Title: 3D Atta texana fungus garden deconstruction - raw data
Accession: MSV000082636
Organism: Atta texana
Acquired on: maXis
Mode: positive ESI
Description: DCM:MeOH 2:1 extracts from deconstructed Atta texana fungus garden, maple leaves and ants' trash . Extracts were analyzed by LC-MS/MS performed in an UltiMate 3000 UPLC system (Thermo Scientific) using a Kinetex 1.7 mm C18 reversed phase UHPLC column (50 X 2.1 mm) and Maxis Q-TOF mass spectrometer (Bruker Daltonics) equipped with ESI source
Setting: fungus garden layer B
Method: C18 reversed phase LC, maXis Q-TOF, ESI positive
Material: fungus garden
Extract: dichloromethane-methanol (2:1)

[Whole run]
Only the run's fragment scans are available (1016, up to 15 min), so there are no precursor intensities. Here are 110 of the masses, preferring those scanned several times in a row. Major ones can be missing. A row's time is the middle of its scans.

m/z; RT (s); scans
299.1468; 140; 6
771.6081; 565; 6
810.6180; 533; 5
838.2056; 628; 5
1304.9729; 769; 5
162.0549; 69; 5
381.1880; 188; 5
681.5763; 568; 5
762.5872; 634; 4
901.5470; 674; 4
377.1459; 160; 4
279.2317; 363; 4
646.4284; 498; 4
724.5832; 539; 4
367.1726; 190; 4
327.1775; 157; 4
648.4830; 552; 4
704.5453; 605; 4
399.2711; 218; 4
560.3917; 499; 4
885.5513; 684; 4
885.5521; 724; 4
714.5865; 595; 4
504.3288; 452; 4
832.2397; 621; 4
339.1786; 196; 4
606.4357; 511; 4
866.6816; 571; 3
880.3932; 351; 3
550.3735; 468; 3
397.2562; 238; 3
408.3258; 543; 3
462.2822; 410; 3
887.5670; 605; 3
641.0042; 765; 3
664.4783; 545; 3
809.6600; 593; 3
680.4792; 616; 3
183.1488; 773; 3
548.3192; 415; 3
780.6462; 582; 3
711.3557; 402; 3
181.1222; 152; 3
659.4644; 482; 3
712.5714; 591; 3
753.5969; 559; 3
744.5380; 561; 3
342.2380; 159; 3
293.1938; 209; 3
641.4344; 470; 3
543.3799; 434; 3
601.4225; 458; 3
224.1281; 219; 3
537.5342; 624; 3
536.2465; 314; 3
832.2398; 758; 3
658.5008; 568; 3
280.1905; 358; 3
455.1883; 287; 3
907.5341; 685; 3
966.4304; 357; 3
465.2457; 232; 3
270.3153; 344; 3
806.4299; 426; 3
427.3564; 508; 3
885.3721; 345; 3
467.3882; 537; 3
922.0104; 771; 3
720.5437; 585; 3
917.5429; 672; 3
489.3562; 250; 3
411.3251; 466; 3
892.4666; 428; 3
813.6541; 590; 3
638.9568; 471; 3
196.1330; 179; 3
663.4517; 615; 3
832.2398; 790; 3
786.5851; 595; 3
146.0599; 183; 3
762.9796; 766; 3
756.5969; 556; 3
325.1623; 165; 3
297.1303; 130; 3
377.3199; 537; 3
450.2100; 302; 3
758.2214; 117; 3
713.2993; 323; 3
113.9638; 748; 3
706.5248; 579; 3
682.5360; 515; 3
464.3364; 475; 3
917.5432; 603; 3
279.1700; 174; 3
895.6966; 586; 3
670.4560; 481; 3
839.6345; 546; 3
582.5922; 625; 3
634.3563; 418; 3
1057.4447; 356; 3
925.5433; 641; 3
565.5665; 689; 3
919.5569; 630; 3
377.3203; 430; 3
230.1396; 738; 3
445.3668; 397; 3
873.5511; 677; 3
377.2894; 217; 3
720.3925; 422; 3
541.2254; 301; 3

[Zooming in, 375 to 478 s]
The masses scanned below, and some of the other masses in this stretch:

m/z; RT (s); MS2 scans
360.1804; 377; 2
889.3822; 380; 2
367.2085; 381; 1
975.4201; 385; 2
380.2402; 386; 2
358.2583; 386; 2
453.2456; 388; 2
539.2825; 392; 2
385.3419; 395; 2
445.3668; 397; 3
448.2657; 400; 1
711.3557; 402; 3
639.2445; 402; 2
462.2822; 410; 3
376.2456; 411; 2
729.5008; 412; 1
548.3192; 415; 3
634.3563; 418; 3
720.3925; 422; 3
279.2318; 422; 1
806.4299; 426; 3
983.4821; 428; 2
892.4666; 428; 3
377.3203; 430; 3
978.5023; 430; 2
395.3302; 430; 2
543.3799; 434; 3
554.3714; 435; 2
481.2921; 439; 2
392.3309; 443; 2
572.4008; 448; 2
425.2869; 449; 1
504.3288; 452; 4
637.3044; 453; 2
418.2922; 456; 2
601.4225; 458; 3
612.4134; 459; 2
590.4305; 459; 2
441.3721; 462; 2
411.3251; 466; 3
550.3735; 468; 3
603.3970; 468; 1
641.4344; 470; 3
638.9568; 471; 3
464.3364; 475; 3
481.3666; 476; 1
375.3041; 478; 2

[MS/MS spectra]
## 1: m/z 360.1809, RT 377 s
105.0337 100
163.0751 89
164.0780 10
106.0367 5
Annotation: Peaks explained: 163.0751 C10H11O2+, 105.0337 C7H5O+. Tentatively Di(propylene glycol) dibenzoate, CC(COCC(C)OC(=O)c1ccccc1)OC(=O)c1ccccc1 (C20H22O5, [M+NH4]+). Estimated probability 0.63. Likely class: Benzene and substituted derivatives.
Structure candidates for C20H22O5 [M+NH4]+, most likely first:
- Di(propylene glycol) dibenzoate, CC(COCC(C)OC(=O)c1ccccc1)OC(=O)c1ccccc1 0.63
- 2-(2-benzoyloxypropoxy)propyl benzoate, CC(COC(=O)c1ccccc1)OCC(C)OC(=O)c1ccccc1 0.14
- 2-(1-benzoyloxypropan-2-yloxy)propyl benzoate, CC(COC(=O)c1ccccc1)OC(C)COC(=O)c1ccccc1 0.06
- 3-(3-benzoyloxypropoxy)propyl benzoate, O=C(OCCCOCCCOC(=O)c1ccccc1)c1ccccc1 0.04
- none of these 0.13

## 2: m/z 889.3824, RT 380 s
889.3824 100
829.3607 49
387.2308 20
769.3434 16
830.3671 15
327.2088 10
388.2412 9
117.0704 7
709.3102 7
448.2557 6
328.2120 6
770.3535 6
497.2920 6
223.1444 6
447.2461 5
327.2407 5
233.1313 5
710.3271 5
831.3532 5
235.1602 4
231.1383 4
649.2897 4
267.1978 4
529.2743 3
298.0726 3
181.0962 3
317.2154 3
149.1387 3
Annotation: Losses from the precursor: C2H4O2 to 829.3607. Best ion formula, uncertain: C43H62NaO18+. Estimated probability 0.63.

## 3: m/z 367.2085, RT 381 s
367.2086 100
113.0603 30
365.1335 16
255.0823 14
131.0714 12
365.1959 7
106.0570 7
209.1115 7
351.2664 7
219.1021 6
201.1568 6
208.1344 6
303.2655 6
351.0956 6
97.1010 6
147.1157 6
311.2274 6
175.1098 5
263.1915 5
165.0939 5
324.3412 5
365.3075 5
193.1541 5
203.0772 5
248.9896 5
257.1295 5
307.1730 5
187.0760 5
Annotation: Low-mass fragments fit 113.0603 C6H9O2+, 97.1010 C7H13+. No confident formula. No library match.

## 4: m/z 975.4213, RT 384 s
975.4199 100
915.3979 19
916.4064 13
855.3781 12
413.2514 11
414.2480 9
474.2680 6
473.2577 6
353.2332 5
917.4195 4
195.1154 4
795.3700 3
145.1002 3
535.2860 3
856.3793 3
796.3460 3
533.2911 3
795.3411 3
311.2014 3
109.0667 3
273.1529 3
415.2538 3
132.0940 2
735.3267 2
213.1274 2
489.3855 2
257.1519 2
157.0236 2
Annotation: Losses from the precursor: C2H4O2 to 915.3979. No confident formula. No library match.

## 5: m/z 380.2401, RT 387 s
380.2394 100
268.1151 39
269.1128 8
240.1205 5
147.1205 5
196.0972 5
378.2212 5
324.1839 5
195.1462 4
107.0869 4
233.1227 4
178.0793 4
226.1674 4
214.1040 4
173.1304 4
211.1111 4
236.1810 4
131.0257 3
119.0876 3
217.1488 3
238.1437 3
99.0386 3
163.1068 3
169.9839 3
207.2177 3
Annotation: Fragment formulas: 268.1151 C11H19NNaO5+, 240.1205 C10H19NNaO4+, 214.1040 C8H17NNaO4+, 196.0972 C10H14NO3+. Best ion formula, uncertain: C19H35NNaO5+. Estimated probability 0.66.

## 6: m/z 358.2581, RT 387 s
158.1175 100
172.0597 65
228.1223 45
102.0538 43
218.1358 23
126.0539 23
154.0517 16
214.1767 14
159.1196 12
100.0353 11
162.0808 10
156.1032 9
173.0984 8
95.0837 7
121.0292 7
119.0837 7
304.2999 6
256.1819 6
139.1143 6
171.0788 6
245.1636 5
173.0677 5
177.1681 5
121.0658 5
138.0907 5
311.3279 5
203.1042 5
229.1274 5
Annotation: Best ion formula, uncertain: C19H36NO5+. Estimated probability 0.88.

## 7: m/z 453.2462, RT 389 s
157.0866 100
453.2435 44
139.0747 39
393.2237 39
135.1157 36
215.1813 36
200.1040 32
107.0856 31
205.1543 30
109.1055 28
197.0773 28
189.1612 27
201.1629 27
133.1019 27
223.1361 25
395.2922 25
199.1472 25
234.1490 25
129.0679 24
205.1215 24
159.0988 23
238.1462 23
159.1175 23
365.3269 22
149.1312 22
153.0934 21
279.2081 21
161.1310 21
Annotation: Losses from the precursor: C2H4O2 to 393.2237. Likely formula C22H38O8 ([M+Na]+, ion C22H38NaO8+). A better scan would help confirm this. Estimated probability 0.81.

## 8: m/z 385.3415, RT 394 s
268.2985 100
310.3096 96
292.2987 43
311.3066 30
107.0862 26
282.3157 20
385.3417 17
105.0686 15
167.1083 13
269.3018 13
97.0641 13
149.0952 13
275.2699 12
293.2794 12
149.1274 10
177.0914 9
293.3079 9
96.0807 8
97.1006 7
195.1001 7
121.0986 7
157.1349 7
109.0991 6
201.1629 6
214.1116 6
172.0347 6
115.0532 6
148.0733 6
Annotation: Losses from the precursor: C2H5NO2 to 310.3096. Best ion formula, uncertain: C22H45N2O3+. A better scan would help confirm this. Estimated probability 0.79.

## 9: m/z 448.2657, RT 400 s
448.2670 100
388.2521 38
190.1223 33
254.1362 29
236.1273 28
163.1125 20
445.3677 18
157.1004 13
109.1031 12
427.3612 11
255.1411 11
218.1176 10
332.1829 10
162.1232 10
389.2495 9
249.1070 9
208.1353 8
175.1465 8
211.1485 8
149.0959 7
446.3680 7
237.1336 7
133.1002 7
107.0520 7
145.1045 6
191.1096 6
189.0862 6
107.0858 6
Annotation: Best ion formula, uncertain: C23H39NNaO6+. A better scan would help confirm this. Estimated probability 0.78.

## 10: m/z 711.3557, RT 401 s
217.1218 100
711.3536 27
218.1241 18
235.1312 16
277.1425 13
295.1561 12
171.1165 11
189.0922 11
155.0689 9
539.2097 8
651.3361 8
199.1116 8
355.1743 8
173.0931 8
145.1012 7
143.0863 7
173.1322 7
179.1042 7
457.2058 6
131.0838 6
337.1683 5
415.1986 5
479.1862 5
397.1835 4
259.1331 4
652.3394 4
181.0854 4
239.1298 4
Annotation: Low-mass fragments fit 173.1322 C13H17+, 171.1165 C13H15+, 145.1012 C11H13+. No confident formula. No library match.

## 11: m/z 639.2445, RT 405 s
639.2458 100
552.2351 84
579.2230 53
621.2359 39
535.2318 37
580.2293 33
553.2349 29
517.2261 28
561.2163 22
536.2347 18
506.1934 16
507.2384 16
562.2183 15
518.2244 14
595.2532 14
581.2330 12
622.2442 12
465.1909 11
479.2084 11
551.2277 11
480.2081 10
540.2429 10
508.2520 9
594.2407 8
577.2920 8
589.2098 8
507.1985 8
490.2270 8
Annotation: Losses from the precursor: H2O to 621.2359, CO2 to 595.2532, C2H4O2 to 579.2230. Likely formula C35H34N4O8 ([M+H]+, ion C35H35N4O8+). Estimated probability 0.94. Likely class: Tetrapyrroles and derivatives.

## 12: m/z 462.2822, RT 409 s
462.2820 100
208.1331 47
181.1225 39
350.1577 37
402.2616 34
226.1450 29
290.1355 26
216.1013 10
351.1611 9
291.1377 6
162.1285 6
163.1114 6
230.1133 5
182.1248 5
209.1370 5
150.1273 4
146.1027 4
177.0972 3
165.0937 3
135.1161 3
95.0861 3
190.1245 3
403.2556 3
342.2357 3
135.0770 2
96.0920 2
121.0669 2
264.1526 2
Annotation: Losses from the precursor: C2H4O2 to 402.2616. Peaks explained: 350.1577 C16H25NNaO6+, 290.1355 C14H21NNaO4+, 208.1331 C12H18NO2+, 181.1225 C11H17O2+. Best ion formula, uncertain: C24H41NNaO6+. Estimated probability 0.62.

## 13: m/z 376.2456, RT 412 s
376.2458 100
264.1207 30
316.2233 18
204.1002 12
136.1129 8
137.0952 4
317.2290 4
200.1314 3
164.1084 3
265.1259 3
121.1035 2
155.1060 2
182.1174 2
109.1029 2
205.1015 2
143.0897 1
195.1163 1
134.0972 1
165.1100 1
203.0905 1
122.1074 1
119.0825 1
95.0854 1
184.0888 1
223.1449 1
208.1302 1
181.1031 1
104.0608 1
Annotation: Best ion formula, uncertain: C20H35NNaO4+. Estimated probability 0.80.

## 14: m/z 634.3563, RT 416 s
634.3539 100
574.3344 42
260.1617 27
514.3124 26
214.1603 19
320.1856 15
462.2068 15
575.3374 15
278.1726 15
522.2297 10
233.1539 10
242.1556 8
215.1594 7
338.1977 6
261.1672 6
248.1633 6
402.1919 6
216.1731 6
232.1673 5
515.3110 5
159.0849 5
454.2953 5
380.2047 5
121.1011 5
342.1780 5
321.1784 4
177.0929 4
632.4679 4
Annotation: Losses from the precursor: C2H4O2 to 574.3344, C6H12O6 to 454.2953. Best ion formula, uncertain: C30H48N7O8+. The call may need more than this one scan. Estimated probability 0.56.

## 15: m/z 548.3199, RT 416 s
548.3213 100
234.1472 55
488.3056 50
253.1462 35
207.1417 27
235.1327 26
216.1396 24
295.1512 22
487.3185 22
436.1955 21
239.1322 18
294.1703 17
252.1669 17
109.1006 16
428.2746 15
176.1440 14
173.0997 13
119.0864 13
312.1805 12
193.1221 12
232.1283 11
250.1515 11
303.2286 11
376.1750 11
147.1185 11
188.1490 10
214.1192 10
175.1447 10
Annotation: Likely formula C28H47NO8 ([M+Na]+, ion C28H47NNaO8+). A better scan would help confirm this. Estimated probability 0.87.

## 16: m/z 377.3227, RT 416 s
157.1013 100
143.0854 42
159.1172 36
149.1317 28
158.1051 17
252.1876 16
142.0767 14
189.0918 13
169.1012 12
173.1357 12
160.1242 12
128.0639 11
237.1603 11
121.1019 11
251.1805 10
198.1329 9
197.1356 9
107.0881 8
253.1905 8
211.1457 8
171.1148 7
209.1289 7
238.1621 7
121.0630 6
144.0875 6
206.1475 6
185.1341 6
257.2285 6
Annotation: Low-mass fragments fit 169.1012 C13H13+, 159.1172 C12H15+, 157.1013 C12H13+, 149.1317 C11H17+, 143.0854 C11H11+. No confident formula. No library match.

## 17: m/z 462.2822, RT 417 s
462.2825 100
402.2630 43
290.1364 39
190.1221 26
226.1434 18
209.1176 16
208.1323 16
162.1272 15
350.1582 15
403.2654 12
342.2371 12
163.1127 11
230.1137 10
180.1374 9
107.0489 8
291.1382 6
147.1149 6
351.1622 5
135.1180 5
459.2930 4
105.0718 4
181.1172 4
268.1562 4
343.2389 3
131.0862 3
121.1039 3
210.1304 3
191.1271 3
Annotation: Losses from the precursor: C2H4O2 to 402.2630. Likely formula C24H41NO6 ([M+Na]+, ion C24H41NNaO6+). Estimated probability 0.80.

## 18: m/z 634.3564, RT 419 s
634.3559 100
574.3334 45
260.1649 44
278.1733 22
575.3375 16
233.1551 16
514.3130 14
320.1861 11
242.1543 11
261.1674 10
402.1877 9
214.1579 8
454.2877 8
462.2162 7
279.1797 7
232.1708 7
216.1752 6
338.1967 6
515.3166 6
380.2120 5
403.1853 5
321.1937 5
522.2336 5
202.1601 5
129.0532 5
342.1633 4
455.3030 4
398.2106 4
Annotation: Losses from the precursor: C2H4O2 to 574.3334. Assigned product ions: 574.3334 C30H49NNaO8+, 260.1649 C16H22NO2+. Best ion formula, uncertain: C32H53NNaO10+. Estimated probability 0.56.

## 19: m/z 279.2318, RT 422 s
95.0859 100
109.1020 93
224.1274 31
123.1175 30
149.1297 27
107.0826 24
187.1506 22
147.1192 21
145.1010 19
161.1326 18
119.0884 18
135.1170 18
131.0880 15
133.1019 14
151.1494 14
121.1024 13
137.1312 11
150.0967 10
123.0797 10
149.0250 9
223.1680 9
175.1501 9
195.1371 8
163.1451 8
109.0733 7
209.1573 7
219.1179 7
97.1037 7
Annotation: Peaks explained: 109.1020 C8H13+, 95.0859 C7H11+. Ion formula C18H31O2+; adduct and structure open. Estimated probability 1.00.

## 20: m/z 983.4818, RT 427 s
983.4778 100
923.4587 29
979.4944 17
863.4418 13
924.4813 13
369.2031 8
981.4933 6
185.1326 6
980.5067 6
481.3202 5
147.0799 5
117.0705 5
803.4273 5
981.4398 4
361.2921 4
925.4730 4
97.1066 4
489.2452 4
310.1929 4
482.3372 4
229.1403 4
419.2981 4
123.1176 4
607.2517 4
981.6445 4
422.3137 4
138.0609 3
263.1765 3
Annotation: Fragment formulas: 369.2031 C21H30NaO4+, 185.1326 C14H17+, 147.0799 C10H11O+, 117.0705 C9H9+. Ion formula C47H76NaO20+; adduct and structure open. Estimated probability 0.96.

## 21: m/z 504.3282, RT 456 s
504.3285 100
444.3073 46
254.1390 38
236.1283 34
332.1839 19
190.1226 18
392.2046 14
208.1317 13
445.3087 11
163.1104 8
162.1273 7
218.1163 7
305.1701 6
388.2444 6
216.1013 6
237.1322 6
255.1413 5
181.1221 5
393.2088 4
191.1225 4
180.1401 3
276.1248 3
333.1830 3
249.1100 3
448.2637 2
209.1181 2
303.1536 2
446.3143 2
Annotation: Likely formula C27H47NO6 ([M+Na]+, ion C27H47NNaO6+). Estimated probability 0.93.

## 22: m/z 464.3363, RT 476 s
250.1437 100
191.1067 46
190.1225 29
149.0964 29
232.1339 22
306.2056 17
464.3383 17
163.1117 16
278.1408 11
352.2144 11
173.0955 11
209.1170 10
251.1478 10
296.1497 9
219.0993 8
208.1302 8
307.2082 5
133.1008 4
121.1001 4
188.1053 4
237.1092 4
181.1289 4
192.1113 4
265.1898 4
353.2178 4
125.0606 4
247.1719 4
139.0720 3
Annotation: Assigned product ions: 306.2056 C18H28NO3+, 250.1437 C14H20NO3+, 232.1339 C14H18NO2+, 191.1067 C12H15O2+, 190.1225 C12H16NO+, 149.0964 C10H13O+. Ion formula C27H46NO5+; adduct and structure open. Estimated probability 0.92.

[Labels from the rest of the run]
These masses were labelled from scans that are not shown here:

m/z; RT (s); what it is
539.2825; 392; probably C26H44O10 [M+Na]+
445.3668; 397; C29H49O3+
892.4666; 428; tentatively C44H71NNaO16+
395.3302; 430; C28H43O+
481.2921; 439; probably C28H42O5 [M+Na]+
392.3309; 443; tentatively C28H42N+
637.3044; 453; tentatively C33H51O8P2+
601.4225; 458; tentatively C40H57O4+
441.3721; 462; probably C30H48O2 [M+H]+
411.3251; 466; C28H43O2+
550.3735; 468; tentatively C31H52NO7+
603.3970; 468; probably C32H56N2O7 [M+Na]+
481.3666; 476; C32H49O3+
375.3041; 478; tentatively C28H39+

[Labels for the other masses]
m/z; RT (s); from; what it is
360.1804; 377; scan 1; tentatively Di(propylene glycol) dibenzoate, C20H22O5 [M+NH4]+, usually a lab contaminant
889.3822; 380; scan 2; tentatively C43H62NaO18+
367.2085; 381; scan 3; unknown
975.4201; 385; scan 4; unknown
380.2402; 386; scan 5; tentatively C19H35NNaO5+
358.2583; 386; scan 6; tentatively C19H36NO5+
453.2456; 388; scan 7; probably C22H38O8 [M+Na]+
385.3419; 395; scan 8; tentatively C22H45N2O3+
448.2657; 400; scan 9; tentatively C23H39NNaO6+
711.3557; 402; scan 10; unknown
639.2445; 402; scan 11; probably C35H34N4O8 [M+H]+
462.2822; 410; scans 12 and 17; probably C24H41NO6 [M+Na]+
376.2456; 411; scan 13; tentatively C20H35NNaO4+
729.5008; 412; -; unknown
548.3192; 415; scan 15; probably C28H47NO8 [M+Na]+
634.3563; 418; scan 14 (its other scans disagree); tentatively C30H48N7O8+
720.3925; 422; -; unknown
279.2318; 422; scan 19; C18H31O2+
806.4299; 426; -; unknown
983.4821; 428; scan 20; C47H76NaO20+
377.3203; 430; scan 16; unknown
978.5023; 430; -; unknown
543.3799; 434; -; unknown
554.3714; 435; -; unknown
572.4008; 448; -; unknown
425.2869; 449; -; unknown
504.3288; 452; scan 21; probably C27H47NO6 [M+Na]+
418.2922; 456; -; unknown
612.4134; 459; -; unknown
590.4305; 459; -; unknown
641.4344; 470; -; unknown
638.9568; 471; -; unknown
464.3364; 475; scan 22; C27H46NO5+